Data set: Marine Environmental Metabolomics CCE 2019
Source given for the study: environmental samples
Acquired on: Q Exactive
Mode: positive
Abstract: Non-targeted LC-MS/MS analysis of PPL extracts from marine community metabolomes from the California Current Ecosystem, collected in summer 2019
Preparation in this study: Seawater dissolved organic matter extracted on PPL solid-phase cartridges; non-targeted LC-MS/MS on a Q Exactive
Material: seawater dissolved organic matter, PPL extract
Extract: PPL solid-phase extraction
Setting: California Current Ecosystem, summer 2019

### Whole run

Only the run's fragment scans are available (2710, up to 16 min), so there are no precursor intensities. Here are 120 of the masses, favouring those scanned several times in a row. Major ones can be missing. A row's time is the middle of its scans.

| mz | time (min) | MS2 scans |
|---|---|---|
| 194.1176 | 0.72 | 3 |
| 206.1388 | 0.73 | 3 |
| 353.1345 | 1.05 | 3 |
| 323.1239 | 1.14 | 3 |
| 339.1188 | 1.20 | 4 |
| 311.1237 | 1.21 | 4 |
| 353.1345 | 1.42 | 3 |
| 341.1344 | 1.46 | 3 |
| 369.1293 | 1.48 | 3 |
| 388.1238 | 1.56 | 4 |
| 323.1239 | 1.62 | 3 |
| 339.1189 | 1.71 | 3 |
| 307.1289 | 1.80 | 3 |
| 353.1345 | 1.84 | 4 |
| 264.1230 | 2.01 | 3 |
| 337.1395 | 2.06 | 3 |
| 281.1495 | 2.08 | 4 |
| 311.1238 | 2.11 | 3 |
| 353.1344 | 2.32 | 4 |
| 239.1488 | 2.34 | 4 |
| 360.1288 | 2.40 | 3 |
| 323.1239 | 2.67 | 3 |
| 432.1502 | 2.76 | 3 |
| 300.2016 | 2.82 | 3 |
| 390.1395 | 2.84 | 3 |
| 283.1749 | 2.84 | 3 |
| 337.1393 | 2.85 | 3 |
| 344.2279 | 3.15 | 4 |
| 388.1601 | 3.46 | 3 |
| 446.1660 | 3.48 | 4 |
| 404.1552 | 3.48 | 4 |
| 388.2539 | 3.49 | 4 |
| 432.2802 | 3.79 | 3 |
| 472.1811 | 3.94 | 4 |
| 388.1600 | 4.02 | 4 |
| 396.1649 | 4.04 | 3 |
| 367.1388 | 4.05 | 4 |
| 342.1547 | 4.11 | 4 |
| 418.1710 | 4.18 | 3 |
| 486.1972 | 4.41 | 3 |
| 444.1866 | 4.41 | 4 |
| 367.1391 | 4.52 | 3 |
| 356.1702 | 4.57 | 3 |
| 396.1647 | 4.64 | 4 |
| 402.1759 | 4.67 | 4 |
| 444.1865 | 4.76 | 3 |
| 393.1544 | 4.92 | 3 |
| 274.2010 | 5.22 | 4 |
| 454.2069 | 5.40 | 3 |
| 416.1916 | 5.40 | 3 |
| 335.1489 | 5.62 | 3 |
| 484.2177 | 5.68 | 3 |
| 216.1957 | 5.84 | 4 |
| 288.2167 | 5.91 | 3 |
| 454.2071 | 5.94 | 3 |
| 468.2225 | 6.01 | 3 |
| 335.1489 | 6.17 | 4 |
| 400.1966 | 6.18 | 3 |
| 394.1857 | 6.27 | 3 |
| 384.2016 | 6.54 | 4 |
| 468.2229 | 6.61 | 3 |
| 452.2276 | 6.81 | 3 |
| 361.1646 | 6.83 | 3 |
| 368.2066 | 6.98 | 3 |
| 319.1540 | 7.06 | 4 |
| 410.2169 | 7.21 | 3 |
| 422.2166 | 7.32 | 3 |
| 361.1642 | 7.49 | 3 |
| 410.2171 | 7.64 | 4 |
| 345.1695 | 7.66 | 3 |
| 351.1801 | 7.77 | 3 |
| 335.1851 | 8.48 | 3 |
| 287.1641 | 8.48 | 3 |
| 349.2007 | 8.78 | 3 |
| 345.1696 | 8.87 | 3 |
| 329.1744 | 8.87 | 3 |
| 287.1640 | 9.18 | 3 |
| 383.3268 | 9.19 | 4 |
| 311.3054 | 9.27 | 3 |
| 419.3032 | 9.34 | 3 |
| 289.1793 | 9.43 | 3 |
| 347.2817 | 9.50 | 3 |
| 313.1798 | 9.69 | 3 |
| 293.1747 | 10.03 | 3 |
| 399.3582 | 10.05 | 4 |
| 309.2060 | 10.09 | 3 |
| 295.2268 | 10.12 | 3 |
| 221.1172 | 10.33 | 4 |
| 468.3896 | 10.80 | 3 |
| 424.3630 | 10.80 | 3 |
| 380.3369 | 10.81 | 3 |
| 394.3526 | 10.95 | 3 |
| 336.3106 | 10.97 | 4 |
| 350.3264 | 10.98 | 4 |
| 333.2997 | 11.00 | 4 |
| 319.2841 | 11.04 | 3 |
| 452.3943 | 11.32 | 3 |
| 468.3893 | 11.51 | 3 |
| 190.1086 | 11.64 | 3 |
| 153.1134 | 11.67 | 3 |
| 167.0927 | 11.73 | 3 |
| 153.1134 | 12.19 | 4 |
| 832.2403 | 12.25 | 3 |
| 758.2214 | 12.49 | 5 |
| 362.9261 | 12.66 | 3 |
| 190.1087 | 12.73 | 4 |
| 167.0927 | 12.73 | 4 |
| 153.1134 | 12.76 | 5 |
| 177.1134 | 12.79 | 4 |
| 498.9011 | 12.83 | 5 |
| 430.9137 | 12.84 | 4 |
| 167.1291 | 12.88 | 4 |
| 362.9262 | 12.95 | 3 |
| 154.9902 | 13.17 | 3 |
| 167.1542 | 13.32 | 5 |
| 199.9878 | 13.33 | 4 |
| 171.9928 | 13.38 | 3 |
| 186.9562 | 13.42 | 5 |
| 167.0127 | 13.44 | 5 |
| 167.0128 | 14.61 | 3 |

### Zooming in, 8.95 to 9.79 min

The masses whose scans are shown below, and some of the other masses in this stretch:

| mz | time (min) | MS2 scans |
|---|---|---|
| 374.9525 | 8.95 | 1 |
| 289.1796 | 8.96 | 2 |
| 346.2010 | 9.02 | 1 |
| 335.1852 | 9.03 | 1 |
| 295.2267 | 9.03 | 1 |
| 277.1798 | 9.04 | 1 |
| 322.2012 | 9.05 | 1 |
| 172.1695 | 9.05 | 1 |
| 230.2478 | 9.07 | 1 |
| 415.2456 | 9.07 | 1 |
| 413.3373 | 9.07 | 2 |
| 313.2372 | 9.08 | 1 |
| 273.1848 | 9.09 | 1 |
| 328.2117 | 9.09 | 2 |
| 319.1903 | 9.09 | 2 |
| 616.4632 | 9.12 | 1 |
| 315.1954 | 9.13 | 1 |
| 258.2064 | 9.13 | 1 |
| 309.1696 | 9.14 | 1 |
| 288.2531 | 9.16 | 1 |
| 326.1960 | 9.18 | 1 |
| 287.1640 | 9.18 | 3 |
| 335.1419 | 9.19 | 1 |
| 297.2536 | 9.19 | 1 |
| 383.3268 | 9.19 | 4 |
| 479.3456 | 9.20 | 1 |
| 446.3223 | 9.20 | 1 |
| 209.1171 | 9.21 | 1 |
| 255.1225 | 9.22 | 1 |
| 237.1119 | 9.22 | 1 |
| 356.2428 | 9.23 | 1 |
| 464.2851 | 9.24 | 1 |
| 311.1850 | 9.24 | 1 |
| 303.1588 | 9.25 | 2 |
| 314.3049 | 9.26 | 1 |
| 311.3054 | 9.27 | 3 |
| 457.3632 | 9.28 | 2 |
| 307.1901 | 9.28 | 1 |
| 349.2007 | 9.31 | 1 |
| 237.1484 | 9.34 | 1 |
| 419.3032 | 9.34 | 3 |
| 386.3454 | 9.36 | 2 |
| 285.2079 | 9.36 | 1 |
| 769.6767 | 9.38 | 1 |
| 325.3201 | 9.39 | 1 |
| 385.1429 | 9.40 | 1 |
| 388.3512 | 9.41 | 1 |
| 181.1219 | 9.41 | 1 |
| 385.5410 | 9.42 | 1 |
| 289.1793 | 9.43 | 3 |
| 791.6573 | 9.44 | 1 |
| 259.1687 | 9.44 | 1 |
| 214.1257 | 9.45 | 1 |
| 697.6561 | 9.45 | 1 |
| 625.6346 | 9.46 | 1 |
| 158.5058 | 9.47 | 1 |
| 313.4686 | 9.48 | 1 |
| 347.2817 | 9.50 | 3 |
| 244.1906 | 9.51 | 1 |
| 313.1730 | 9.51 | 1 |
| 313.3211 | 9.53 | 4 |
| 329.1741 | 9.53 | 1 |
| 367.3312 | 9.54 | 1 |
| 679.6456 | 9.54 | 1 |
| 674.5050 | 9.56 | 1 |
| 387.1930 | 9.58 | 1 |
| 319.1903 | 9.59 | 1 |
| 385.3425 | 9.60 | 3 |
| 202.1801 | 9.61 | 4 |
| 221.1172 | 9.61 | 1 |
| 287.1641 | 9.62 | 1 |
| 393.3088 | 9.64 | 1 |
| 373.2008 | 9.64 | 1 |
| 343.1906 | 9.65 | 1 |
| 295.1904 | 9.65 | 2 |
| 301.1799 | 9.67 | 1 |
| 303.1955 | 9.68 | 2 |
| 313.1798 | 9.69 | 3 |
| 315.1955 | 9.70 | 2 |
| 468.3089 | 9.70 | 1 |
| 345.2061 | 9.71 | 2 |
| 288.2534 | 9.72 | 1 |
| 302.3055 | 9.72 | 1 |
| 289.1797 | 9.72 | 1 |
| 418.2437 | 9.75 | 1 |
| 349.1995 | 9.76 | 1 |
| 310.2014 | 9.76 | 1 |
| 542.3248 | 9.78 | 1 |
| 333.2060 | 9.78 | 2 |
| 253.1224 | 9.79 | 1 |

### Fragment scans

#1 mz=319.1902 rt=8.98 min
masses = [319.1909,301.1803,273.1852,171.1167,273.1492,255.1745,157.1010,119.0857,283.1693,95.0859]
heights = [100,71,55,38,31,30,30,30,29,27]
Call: Composition C19H27O4+; not identified further. Estimated probability 1.00.

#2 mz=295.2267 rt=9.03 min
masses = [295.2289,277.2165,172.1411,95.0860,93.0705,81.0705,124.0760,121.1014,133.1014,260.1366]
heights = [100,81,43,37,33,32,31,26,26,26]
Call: Composition C18H31O3+; not identified further. Estimated probability 1.00.

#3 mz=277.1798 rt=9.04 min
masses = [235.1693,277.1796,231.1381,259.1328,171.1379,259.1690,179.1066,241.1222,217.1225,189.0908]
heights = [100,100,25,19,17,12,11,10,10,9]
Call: Fragment formulas: 235.1693 C15H23O2+, 231.1381 C15H19O2+, 171.1379 C10H19O2+. Composition C17H25O3+; not identified further. Estimated probability 0.99.

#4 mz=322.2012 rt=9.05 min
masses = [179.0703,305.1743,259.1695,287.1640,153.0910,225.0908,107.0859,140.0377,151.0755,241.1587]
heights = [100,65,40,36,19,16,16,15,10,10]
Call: Fragments: 259.1695 C17H23O2+, 179.0703 C10H11O3+, 153.0910 C9H13O2+, 107.0859 C8H11+. Likely formula C18H24O4 ([M+NH4]+, ion C18H28NO4+). Estimated probability 0.96.

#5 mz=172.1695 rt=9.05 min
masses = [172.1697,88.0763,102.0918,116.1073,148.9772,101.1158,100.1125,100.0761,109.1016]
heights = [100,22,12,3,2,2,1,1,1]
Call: Likely formula C10H21NO ([M+H]+, ion C10H22NO+). Estimated probability 0.97.
Candidates for C10H21NO [M+H]+, with the chance of each: 0.12 Decanamide, CCCCCCCCCC(N)=O | 0.07 N,N-Dimethyloctanamide, CCCCCCCC(=O)N(C)C | 0.81 not listed

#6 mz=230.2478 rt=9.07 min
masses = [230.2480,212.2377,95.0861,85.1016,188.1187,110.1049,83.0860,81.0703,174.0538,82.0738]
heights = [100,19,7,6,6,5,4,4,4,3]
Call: Composition C14H32NO+; not identified further. Estimated probability 0.97.

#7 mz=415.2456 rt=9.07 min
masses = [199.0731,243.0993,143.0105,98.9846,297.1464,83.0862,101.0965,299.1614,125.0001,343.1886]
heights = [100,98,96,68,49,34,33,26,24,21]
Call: [M+H]+ of C18H39O8P; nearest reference CCCCOCCOP(=O)(OCCOCCCC)OCCOCCC(C)O, or a close isomer.

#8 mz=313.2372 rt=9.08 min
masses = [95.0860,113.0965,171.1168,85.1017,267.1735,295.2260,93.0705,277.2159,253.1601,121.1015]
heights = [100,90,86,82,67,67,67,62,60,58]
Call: Composition C18H33O4+; not identified further. Estimated probability 0.99.

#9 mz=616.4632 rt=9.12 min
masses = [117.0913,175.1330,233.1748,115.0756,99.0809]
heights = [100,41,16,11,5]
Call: Assigned ions: 233.1748 C12H25O4+, 175.1330 C9H19O3+, 117.0913 C6H13O2+. [M+NH4]+ of C30H62O11: PPG (10), CC(O)COC(C)COC(C)COC(C)COC(C)COC(C)COC(C)COC(C)COC(C)COC(C)CO, or an isomer much like it. Estimated probability 0.94. Likely class: Organooxygen compounds.
Candidates for C30H62O11 [M+NH4]+, with the chance of each: 0.48 PPG (10), CC(O)COC(C)COC(C)COC(C)COC(C)COC(C)COC(C)COC(C)COC(C)COC(C)CO | 0.10 CC(O)COC(C)COC(C)COC(C)COC(C)COCC(C)OCC(C)OCC(C)OCC(C)OCC(C)O | 0.42 not listed

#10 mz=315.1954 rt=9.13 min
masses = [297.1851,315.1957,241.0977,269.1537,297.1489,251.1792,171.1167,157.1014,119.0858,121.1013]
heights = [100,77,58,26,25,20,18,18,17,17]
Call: Assigned ions: 297.1851 C20H25O2+, 269.1537 C18H21O2+, 171.1167 C13H15+. Composition C20H27O3+; not identified further. Estimated probability 1.00.

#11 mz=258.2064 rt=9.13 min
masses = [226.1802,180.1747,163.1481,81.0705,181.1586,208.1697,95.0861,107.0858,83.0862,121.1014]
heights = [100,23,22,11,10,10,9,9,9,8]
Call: Likely formula C14H27NO3 ([M+H]+, ion C14H28NO3+). Estimated probability 0.99. Likely class: Fatty Acyls.
Candidates for C14H27NO3 [M+H]+, with the chance of each: 0.09 COC(=O)CCCCCCCCCCCC(N)=O (in silico) | 0.03 14-amino-14-oxotetradecanoic acid, NC(=O)CCCCCCCCCCCCC(=O)O (in silico) | 0.88 not listed

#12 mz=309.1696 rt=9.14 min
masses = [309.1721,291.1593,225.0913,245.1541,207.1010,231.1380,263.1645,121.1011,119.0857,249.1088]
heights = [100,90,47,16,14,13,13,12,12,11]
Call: Composition C17H25O5+; not identified further. Estimated probability 0.99.

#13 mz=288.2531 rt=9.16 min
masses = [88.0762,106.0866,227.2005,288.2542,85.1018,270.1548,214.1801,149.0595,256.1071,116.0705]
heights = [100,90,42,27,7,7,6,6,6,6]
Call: Fragments: 106.0866 C4H12NO2+, 88.0762 C4H10NO+. [M+H]+ of C16H33NO3: Lauryl diethanolamide, CCCCCCCCCCCC(=O)N(CCO)CCO, or an isomer much like it. Estimated probability 0.95. Likely class: Fatty Acyls.
Candidates for C16H33NO3 [M+H]+, with the chance of each: 0.13 Lauryl diethanolamide, CCCCCCCCCCCC(=O)N(CCO)CCO | 0.87 not listed

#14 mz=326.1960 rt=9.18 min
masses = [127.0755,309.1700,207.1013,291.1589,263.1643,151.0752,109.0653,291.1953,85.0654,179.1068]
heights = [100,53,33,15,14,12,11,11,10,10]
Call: Likely formula C17H24O5 ([M+NH4]+, ion C17H28NO5+). Estimated probability 0.92.

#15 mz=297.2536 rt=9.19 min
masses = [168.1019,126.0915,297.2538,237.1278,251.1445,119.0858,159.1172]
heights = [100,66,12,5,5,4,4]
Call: Fragments: 168.1019 C9H14NO2+, 159.1172 C12H15+, 126.0915 C7H12NO+, 119.0858 C9H11+. Likely formula C17H32N2O2 ([M+H]+, ion C17H33N2O2+). Estimated probability 0.90.

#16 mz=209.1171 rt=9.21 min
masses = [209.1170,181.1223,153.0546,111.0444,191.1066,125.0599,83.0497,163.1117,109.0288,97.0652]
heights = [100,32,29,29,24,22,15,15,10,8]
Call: Composition C12H17O3+; not identified further. Estimated probability 1.00.

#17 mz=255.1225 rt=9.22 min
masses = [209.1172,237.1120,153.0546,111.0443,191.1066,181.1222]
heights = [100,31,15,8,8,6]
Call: Fragments: 237.1120 C13H17O4+, 209.1172 C12H17O3+, 191.1066 C12H15O2+, 181.1222 C11H17O2+, 153.0546 C8H9O3+, 111.0443 C6H7O2+. Likely formula C13H18O5 ([M+H]+, ion C13H19O5+). Estimated probability 0.96.
Candidates for C13H18O5 [M+H]+, with the chance of each: 0.26 CC(=O)C(CC(=O)O)C1=C(O)CC(C)(C)CC1=O | 0.22 CC1(C)CC(=O)C(=C(O)CCCC(=O)O)C(=O)C1 | 0.09 CC1(C)CC2(C)CC(=O)C1C(C(=O)O)C2C(=O)O | 0.43 not listed

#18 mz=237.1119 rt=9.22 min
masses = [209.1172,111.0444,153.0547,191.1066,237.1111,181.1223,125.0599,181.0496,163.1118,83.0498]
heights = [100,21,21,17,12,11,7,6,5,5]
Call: Appears at about the same time as scan 17, and together they fit one molecule, C13H18O5, as [M+H]+ there and [M+H-H2O]+ here. That would make the ion C13H17O4+.

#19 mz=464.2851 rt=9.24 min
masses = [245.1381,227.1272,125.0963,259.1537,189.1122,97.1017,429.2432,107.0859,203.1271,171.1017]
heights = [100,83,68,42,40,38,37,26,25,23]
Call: Assigned ions: 189.1122 C9H17O4+, 125.0963 C8H13O+. Likely formula C22H38O9 ([M+NH4]+, ion C22H42NO9+).

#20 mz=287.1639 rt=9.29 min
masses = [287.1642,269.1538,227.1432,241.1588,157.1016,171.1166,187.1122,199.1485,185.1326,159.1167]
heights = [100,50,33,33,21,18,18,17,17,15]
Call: Fragments: 269.1538 C18H21O2+, 241.1588 C17H21O+, 227.1432 C16H19O+, 187.1122 C13H15O+, 171.1166 C13H15+, 157.1016 C12H13+. Composition C18H23O3+; not identified further. Estimated probability 1.00.

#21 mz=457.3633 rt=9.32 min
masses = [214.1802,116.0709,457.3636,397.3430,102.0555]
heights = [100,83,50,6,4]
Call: Likely formula C25H48N2O5 ([M+H]+, ion C25H49N2O5+). Estimated probability 0.74.

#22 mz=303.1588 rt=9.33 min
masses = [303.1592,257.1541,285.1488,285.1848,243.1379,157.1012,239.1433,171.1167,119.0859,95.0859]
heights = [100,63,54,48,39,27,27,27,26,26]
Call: Fragments: 285.1488 C18H21O3+, 257.1541 C17H21O2+. Composition C18H23O4+; not identified further. Estimated probability 1.00.

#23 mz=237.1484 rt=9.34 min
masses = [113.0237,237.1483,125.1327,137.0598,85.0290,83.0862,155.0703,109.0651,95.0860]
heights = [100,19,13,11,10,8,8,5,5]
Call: Composition C14H21O3+; not identified further. Estimated probability 1.00.

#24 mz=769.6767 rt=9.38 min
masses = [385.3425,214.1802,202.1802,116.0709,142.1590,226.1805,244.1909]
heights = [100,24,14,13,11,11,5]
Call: The ion at 385.3425 would be the monomer if this is a proton-bound dimer. Fragments with one fitting formula: 142.1590 C9H20N+, 116.0709 C5H10NO2+. No formula scored well. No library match.

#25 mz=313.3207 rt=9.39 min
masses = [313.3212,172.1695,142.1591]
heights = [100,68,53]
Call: Peaks explained: 172.1695 C10H22NO+, 142.1591 C9H20N+. Likely formula C19H40N2O ([M+H]+, ion C19H41N2O+). Estimated probability 1.00. Likely class: Carboxylic acids and derivatives.
Candidates for C19H40N2O [M+H]+, with the chance of each: 0.10 CCCCCCCCNCCC(=O)NCCCCCCCC (in silico) | 0.90 not listed

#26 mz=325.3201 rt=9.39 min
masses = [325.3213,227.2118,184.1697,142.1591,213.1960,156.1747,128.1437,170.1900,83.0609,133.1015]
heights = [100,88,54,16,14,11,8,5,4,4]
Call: Fragments with one fitting formula: 156.1747 C10H22N+, 142.1591 C9H20N+, 128.1437 C8H18N+. No formula scored well. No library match.

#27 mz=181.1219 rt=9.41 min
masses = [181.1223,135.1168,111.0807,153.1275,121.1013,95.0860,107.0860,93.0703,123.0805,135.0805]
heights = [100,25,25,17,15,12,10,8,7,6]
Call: Assigned ions: 135.1168 C10H15+, 111.0807 C7H11O+. Likely formula C11H16O2 ([M+H]+, ion C11H17O2+). Estimated probability 0.87.

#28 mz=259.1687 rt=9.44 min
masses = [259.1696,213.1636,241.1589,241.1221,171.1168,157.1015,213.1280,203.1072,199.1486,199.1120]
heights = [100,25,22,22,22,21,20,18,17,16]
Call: Assigned product ions: 241.1589 C17H21O+, 213.1636 C16H21+, 213.1280 C15H17O+, 203.1072 C13H15O2+, 171.1168 C13H15+, 157.1015 C12H13+. Composition C17H23O2+; not identified further. Estimated probability 0.99.

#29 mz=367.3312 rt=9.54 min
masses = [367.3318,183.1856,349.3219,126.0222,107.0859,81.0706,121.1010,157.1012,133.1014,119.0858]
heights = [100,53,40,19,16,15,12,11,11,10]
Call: Neutral losses: H2O to 349.3219. [M+H]+ of C22H42N2O2, probably 1,13-diazacyclotetracosane-2,14-dione, O=C1CCCCCCCCCCNC(=O)CCCCCCCCCCN1. A better scan would help confirm this. Estimated probability 0.71.
Candidates for C22H42N2O2 [M+H]+, with the chance of each: 0.71 1,13-diazacyclotetracosane-2,14-dione, O=C1CCCCCCCCCCNC(=O)CCCCCCCCCCN1 | 0.29 not listed

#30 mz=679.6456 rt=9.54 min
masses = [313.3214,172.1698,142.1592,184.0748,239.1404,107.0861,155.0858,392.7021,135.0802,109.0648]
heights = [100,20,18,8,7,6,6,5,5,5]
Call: Fragments with one fitting formula: 172.1698 C10H22NO+, 155.0858 C12H11+, 142.1592 C9H20N+, 107.0861 C8H11+. Ranked ion formulas (unconfirmed): C41H83N4O3+ 0.11. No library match.

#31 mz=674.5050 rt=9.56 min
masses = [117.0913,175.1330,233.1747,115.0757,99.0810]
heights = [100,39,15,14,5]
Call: [M+NH4]+ of C33H68O12, probably PPG (11), CC(O)COC(C)COC(C)COC(C)COC(C)COC(C)COC(C)COC(C)COC(C)COC(C)COC(C)CO. Estimated probability 0.71. Likely class: Organooxygen compounds.
Candidates for C33H68O12 [M+NH4]+, with the chance of each: 0.71 PPG (11), CC(O)COC(C)COC(C)COC(C)COC(C)COC(C)COC(C)COC(C)COC(C)COC(C)COC(C)CO | 0.29 not listed

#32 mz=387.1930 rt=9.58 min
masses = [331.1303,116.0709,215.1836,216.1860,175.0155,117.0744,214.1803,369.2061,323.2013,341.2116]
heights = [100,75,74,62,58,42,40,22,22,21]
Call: Ion formula probably C21H32KO4+. A better scan would help confirm this.

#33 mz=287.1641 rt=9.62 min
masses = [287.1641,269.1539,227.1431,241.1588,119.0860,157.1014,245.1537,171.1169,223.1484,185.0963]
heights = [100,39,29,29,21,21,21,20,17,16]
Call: Composition C18H23O3+; not identified further. Estimated probability 1.00.

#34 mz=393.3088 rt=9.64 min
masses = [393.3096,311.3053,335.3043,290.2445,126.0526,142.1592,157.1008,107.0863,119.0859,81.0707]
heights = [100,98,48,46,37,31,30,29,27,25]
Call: Ion formula probably C21H42N2NaO3+. A better scan would help confirm this. Estimated probability 0.69.

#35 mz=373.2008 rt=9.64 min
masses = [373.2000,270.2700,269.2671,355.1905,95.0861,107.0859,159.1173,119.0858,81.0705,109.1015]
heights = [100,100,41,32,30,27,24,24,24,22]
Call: Neutral losses: H2O to 355.1905. Fragments: 355.1905 C22H27O4+, 159.1173 C12H15+, 107.0859 C8H11+, 95.0861 C7H11+. Ion formula probably C22H29O5+. Estimated probability 0.88.

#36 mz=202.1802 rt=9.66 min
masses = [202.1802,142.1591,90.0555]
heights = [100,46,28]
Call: Likely formula C11H23NO2 ([M+H]+, ion C11H24NO2+). Estimated probability 0.98. Likely class: Carboxylic acids and derivatives.

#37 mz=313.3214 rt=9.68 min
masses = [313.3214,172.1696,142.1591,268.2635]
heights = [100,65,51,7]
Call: Likely formula C19H40N2O ([M+H]+, ion C19H41N2O+). Estimated probability 0.96. Likely class: Carboxylic acids and derivatives.

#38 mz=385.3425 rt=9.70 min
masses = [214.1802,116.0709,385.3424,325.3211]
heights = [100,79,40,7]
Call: Likely formula C22H44N2O3 ([M+H]+, ion C22H45N2O3+). Estimated probability 0.99. Likely class: Organonitrogen compounds.

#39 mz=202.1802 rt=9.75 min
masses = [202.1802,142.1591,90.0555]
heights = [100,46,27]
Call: Likely formula C11H23NO2 ([M+H]+, ion C11H24NO2+). Estimated probability 0.98. Likely class: Carboxylic acids and derivatives.

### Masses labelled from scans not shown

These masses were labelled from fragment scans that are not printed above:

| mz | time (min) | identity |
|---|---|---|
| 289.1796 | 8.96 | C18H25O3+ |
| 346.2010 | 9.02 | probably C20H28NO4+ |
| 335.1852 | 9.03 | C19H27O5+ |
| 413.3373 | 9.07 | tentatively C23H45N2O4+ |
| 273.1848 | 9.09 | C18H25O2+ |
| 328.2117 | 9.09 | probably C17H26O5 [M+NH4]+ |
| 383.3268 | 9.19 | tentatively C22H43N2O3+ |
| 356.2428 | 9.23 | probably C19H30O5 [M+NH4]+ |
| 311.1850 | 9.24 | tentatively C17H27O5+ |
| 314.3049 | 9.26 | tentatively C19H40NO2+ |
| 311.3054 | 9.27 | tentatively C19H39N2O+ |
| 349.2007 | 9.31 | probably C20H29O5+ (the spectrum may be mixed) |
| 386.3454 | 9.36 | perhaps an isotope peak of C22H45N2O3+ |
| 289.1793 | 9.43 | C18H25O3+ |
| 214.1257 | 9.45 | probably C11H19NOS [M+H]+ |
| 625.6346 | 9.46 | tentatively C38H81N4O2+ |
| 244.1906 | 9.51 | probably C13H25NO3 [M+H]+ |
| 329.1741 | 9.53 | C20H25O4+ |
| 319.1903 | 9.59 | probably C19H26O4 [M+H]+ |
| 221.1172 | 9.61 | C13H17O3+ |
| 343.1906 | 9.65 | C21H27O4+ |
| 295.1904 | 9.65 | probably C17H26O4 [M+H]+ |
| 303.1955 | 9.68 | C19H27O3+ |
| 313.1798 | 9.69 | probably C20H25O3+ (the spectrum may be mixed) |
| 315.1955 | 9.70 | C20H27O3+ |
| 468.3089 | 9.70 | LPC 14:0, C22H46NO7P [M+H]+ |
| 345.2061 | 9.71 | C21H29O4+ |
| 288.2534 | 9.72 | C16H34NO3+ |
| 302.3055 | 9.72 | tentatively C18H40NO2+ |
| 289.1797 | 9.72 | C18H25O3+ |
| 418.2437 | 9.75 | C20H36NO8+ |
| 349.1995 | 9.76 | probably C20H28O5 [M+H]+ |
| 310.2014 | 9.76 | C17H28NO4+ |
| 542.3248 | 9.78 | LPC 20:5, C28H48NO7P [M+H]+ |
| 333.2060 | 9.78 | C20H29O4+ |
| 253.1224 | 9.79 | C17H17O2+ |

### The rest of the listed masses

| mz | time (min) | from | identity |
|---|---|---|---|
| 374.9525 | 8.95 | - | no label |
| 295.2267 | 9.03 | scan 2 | C18H31O3+ |
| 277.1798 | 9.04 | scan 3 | C17H25O3+ |
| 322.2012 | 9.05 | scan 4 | probably C18H24O4 [M+NH4]+ |
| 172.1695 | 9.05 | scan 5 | probably C10H21NO [M+H]+ |
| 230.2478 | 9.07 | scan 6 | C14H32NO+ |
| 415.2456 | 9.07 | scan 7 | tentatively CCCCOCCOP(=O)(OCCOCCCC)OCCOCCC(C)O or an isomer, C18H39O8P [M+H]+, usually a lab contaminant |
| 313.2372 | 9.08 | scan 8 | C18H33O4+ |
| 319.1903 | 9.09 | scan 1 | C19H27O4+ |
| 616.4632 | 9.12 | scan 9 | PPG (10) or an isomer, C30H62O11 [M+NH4]+, usually a lab contaminant |
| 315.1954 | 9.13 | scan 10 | C20H27O3+ |
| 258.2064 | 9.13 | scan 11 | probably C14H27NO3 [M+H]+ |
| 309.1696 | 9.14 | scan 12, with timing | probably [M+H]+ of the molecule that gives 326.1960 (C17H24O5) |
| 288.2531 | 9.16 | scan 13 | Lauryl diethanolamide or an isomer, C16H33NO3 [M+H]+, usually a lab contaminant |
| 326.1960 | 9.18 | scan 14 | probably C17H24O5 [M+NH4]+ |
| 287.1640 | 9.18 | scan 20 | C18H23O3+ |
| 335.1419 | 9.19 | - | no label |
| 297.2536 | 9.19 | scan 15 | probably C17H32N2O2 [M+H]+ |
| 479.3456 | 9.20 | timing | probably [M+Na]+ of the molecule that gives 457.3632 (C25H48N2O5) |
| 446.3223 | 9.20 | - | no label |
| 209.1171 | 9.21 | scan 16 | C12H17O3+ |
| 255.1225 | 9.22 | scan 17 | probably C13H18O5 [M+H]+ |
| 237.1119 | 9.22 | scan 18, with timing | probably [M+H-H2O]+ of the molecule that gives 255.1225 (C13H18O5) |
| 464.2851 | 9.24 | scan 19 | probably C22H38O9 [M+NH4]+ |
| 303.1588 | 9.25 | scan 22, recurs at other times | C18H23O4+ (perhaps background, or a peak's tail) |
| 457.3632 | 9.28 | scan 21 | probably C25H48N2O5 [M+H]+ |
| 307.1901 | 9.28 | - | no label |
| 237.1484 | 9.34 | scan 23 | C14H21O3+ |
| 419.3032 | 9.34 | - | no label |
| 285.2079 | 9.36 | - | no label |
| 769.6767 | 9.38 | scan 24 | no label |
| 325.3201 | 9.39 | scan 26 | no label |
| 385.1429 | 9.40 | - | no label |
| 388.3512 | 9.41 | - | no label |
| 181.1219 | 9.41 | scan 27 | probably C11H16O2 [M+H]+ |
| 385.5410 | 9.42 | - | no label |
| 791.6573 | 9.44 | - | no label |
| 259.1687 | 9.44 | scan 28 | C17H23O2+ |
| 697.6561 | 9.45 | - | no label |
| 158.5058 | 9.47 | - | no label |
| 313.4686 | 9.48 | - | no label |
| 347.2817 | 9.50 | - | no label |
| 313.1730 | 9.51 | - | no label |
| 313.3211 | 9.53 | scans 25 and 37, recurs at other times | probably C19H40N2O [M+H]+ (perhaps background, or a peak's tail) |
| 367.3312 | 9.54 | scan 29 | likely 1,13-diazacyclotetracosane-2,14-dione, C22H42N2O2 [M+H]+, usually a lab contaminant |
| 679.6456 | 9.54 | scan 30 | no label |
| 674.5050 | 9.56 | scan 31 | likely PPG (11), C33H68O12 [M+NH4]+, usually a lab contaminant |
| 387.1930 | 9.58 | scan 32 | tentatively C21H32KO4+ |
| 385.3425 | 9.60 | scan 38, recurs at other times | probably C22H44N2O3 [M+H]+ (perhaps background, or a peak's tail) |
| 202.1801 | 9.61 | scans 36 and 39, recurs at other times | probably C11H23NO2 [M+H]+ (perhaps background, or a peak's tail) |
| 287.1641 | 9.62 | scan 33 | C18H23O3+ |
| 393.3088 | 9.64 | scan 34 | tentatively C21H42N2NaO3+ |
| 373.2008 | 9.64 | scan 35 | tentatively C22H29O5+ |
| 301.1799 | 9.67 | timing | probably [M+H-H2O]+ of the molecule that gives 319.1903 (C19H26O4) |

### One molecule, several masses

- At 9.18 min, 2 masses probably come from one molecule, C17H24O5: 326.1960 [M+NH4]+ and 309.1696 [M+H]+.
- At 9.22 min, 2 masses probably come from one molecule, C13H18O5: 255.1225 [M+H]+ and 237.1119 [M+H-H2O]+.
- At 9.28 min, 2 masses probably come from one molecule, C25H48N2O5: 457.3632 [M+H]+ and 479.3456 [M+Na]+.
- At 9.59 min, 2 masses probably come from one molecule, C19H26O4: 319.1903 [M+H]+ and 301.1799 [M+H-H2O]+.